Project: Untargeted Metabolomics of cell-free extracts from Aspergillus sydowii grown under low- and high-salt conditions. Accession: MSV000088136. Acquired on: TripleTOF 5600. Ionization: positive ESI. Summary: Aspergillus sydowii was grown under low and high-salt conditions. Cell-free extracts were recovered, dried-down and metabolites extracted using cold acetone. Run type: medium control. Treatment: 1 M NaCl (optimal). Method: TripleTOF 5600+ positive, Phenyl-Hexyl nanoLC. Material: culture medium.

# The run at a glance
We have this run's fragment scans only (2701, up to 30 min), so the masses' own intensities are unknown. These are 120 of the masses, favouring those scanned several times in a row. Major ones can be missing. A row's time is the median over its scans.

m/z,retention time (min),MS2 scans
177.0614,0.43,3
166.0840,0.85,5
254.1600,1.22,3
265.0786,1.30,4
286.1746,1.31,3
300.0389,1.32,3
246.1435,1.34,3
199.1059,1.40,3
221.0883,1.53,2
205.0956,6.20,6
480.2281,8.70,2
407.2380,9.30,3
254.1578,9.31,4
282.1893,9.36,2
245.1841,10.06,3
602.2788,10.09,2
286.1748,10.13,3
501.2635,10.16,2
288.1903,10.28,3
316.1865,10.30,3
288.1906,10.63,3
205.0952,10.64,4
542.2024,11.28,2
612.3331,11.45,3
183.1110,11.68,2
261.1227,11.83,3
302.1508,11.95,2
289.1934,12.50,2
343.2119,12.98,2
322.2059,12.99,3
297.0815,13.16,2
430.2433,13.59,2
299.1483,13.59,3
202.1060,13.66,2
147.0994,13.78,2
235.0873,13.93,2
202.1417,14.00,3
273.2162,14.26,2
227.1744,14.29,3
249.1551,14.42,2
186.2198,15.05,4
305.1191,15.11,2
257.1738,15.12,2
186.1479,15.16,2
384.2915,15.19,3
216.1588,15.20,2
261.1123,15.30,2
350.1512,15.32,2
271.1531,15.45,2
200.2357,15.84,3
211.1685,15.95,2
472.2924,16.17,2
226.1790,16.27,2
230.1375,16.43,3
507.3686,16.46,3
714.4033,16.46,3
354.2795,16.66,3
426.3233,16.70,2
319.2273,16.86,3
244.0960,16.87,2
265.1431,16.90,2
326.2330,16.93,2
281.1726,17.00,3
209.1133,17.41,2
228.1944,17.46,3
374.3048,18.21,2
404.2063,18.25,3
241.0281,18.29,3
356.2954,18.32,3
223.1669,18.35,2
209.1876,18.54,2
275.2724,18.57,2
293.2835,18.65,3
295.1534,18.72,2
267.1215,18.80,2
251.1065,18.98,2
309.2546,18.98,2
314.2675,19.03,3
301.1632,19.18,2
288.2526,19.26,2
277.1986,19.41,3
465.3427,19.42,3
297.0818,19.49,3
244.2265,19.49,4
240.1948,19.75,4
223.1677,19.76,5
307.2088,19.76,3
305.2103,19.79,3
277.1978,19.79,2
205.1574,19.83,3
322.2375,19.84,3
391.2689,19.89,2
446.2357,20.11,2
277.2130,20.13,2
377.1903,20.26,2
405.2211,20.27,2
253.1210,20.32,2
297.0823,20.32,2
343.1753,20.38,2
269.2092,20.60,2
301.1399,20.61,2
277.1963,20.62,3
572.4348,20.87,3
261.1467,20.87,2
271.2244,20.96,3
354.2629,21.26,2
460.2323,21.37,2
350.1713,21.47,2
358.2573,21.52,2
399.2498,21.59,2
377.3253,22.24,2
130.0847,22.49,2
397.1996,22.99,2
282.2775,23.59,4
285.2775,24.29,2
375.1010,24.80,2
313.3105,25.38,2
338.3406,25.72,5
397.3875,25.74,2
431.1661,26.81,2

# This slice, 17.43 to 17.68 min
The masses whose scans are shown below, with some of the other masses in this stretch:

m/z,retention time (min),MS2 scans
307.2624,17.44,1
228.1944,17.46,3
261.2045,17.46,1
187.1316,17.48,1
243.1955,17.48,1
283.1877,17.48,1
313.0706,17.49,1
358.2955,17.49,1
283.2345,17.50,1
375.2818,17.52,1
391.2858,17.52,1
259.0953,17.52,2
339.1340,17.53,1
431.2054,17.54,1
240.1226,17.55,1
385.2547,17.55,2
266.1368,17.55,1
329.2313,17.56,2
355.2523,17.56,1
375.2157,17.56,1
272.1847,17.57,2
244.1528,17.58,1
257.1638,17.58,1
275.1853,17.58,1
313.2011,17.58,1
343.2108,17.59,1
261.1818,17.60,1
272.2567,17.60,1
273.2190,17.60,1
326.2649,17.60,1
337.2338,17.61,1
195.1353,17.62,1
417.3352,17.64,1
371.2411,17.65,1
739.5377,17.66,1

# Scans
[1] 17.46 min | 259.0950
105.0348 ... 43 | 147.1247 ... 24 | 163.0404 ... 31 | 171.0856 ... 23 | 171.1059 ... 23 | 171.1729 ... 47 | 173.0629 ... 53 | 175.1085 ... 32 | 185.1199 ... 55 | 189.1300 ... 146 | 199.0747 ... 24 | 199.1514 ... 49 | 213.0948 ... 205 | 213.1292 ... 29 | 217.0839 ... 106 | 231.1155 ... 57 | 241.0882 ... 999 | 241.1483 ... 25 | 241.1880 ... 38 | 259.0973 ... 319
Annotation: Mass differences fit H2O to 241.0882. Ion C15H15O4+, likely [M+H]+ of C15H14O4; structure open. Estimated probability 0.82.

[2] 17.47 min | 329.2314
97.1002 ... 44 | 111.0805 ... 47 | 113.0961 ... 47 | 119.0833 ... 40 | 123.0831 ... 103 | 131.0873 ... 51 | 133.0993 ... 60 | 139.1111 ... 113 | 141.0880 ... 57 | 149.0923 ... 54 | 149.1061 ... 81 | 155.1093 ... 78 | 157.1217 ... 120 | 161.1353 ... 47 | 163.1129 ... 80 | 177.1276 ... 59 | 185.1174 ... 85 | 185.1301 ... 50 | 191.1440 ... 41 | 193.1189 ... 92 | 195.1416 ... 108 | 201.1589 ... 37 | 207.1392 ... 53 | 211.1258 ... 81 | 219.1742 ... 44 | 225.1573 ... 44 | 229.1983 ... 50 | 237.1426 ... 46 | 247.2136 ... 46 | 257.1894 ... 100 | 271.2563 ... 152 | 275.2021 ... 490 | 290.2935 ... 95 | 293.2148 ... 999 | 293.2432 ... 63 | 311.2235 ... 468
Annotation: Mass differences fit H2O to 311.2235, 2 H2O to 293.2148, 3 H2O to 275.2021. Ion formula probably C18H33O5+. Estimated probability 0.70.

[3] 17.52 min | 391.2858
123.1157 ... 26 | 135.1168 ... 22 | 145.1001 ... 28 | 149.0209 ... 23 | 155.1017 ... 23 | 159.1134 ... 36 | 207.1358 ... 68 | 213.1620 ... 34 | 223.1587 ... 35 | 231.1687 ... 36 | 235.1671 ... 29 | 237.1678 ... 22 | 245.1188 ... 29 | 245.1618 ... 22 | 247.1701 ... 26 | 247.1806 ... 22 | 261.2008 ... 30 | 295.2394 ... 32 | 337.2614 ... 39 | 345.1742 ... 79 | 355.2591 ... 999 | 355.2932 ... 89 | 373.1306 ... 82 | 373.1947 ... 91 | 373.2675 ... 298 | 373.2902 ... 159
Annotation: Composition C24H39O4+; not identified further.

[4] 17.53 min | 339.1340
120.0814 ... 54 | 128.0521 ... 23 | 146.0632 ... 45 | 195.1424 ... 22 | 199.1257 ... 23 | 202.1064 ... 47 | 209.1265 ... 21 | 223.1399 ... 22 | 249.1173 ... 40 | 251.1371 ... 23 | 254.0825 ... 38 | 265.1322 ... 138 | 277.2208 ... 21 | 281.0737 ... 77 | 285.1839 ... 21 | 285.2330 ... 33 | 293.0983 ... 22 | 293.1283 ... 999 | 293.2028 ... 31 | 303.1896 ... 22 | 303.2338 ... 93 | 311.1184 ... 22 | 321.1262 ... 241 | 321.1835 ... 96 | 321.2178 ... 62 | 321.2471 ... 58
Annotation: Ion C19H19N2O4+, likely [M+H]+ of C19H18N2O4; structure open. Estimated probability 0.93. Likely class: Carboxylic acids and derivatives.
Ranked candidates for C19H18N2O4 [M+H]+: O=C(O)C(Cc1ccccc1)N1C(=O)NC(Cc2ccccc2)C1=O: 0.48 | none of these: 0.52

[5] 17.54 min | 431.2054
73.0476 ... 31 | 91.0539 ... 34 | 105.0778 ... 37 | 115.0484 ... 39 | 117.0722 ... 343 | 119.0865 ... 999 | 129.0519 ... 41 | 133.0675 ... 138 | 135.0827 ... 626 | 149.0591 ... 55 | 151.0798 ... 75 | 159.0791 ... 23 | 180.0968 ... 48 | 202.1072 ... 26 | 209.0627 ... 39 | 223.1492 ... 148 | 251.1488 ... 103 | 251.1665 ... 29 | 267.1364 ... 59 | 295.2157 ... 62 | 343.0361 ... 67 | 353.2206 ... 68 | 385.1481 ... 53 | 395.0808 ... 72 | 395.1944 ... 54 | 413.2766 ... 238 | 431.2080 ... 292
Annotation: Ion formula probably C24H31O7+. Estimated probability 0.63.

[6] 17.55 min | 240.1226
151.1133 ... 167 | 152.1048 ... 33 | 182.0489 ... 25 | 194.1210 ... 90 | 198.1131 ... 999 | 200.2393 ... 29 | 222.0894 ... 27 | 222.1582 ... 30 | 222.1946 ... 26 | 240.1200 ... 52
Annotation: Mass differences fit C2H2O to 198.1131. Ion C12H18NO4+, likely [M+H]+ of C12H17NO4; structure open. Estimated probability 0.85.
Ranked candidates for C12H17NO4 [M+H]+: N-[1-(4-methoxy-6-oxopyran-2-yl)-2-methylpropyl]acetamide, COc1cc(C(NC(C)=O)C(C)C)oc(=O)c1: 0.36 | none of these: 0.64

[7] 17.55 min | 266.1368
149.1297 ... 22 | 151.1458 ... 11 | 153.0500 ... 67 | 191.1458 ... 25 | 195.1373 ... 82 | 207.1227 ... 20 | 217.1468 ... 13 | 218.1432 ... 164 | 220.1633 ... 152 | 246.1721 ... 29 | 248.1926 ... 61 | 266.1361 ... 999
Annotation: Composition C12H21NNaO4+; not identified further. This ion alone may not settle the call.

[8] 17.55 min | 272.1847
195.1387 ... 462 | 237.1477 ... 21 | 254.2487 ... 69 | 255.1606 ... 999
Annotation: Ion C14H26NO4+, likely [M+NH4]+ of C14H22O4; structure open. Estimated probability 0.97.

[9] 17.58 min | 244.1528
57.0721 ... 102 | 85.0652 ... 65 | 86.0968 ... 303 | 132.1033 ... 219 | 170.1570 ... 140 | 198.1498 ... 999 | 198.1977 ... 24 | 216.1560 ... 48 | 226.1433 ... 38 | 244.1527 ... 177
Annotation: Composition C12H22NO4+; not identified further. Estimated probability 1.00. Likely class: Carboxylic acids and derivatives.

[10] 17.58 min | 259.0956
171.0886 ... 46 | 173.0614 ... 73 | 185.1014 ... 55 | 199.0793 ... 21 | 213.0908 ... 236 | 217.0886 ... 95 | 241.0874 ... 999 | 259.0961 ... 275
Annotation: Mass differences fit H2O to 241.0874, CH2O2 to 213.0908. Ion C15H15O4+, likely [M+H]+ of C15H14O4; structure open. Estimated probability 0.90.

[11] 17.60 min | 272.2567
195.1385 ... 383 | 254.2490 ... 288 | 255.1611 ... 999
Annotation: Mass differences fit H2O to 254.2490. Ion formula probably C16H34NO2+. Some main peaks are unassigned, so the spectrum may be mixed.

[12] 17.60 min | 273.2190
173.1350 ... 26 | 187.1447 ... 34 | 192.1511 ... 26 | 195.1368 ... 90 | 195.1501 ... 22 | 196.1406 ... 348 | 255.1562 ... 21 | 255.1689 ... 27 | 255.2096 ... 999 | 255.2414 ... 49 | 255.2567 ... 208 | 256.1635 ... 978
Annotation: Mass differences fit H2O to 255.2096. Composition C19H29O+; not identified further.

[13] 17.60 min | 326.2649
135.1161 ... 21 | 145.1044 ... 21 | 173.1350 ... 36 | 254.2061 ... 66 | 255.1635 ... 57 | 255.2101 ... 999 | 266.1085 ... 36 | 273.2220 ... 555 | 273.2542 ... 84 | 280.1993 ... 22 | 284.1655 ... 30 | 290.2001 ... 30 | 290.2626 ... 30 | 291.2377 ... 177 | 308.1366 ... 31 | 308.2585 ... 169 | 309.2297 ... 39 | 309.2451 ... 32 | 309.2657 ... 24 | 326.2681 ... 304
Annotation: Mass differences fit H2O to 308.2585. Ion formula probably C19H36NO3+. Estimated probability 0.68.
Ranked candidates for C19H32O3 [M+NH4]+: Androstane-3,11,17-triol #, CC12CC(O)C3C(CCC4CC(O)CCC43C)C1CCC2O: 0.05 | 5alpha-androstane-3beta,6alpha,17beta-triol, CC12CCC3C(CC(O)C4CC(O)CCC43C)C1CCC2O: 0.04 | CC12CCC(O)CC1CCC1C2CCC2(C)C(O)CC(O)C12: 0.03 | none of these: 0.88

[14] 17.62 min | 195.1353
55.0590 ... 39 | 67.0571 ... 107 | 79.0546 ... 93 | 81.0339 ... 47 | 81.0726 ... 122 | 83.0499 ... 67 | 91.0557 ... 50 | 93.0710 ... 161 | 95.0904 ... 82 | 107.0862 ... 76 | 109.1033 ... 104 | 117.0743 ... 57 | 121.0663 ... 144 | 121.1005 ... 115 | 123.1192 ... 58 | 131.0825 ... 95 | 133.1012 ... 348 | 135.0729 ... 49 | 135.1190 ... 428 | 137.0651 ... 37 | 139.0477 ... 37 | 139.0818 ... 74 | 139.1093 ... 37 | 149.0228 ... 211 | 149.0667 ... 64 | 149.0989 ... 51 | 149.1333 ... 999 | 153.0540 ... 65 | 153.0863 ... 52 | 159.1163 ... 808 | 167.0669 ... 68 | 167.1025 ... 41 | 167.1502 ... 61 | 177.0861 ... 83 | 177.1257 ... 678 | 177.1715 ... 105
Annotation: Mass differences fit H2O to 177.1257, 2 H2O to 159.1163. Ion formula probably C12H19O2+. A better scan would help confirm this. Estimated probability 0.65.

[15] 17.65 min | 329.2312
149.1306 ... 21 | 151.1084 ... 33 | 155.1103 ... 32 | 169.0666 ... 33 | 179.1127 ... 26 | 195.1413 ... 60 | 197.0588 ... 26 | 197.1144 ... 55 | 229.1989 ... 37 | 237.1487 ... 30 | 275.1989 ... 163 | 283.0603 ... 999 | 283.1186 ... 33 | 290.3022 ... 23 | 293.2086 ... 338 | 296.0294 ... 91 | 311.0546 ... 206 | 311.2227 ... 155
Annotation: Mass differences fit H2O to 311.2227. Ion formula probably C18H33O5+. A better scan would help confirm this. Some main peaks are unassigned, so the spectrum may be mixed.

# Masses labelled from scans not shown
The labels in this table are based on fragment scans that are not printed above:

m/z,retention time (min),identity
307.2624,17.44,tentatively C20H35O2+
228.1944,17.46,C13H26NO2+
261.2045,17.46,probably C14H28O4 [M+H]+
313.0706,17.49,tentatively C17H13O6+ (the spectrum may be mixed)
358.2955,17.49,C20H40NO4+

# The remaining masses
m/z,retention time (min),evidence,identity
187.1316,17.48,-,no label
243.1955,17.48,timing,probably [M+H-H2O]+ of the molecule that gives 261.2045 (C14H28O4)
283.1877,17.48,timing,probably [M+Na]+ of the molecule that gives 261.2045 (C14H28O4)
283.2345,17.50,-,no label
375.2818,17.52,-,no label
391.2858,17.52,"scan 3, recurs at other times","probably C24H39O4+ (perhaps background, or a peak's tail)"
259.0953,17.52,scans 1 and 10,probably C15H14O4 [M+H]+
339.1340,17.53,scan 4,probably C19H18N2O4 [M+H]+
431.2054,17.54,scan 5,tentatively C24H31O7+
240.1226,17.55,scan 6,probably C12H17NO4 [M+H]+
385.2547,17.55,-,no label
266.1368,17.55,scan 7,probably C12H21NNaO4+
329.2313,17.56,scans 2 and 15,tentatively C18H33O5+
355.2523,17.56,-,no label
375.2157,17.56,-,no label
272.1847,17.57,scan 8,probably C14H22O4 [M+NH4]+
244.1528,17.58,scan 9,C12H22NO4+
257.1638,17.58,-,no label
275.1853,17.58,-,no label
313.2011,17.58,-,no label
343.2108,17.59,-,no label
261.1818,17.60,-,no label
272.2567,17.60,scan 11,tentatively C16H34NO2+ (the spectrum may be mixed)
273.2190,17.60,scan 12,probably C19H29O+
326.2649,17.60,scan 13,tentatively C19H36NO3+
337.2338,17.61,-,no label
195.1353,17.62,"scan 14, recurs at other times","tentatively C12H19O2+ (perhaps background, or a peak's tail)"
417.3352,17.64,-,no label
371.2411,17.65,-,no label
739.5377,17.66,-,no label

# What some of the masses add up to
- At 17.46 min, 3 masses probably come from one molecule, C14H28O4: 261.2045 [M+H]+, 283.1877 [M+Na]+ and 243.1955 [M+H-H2O]+.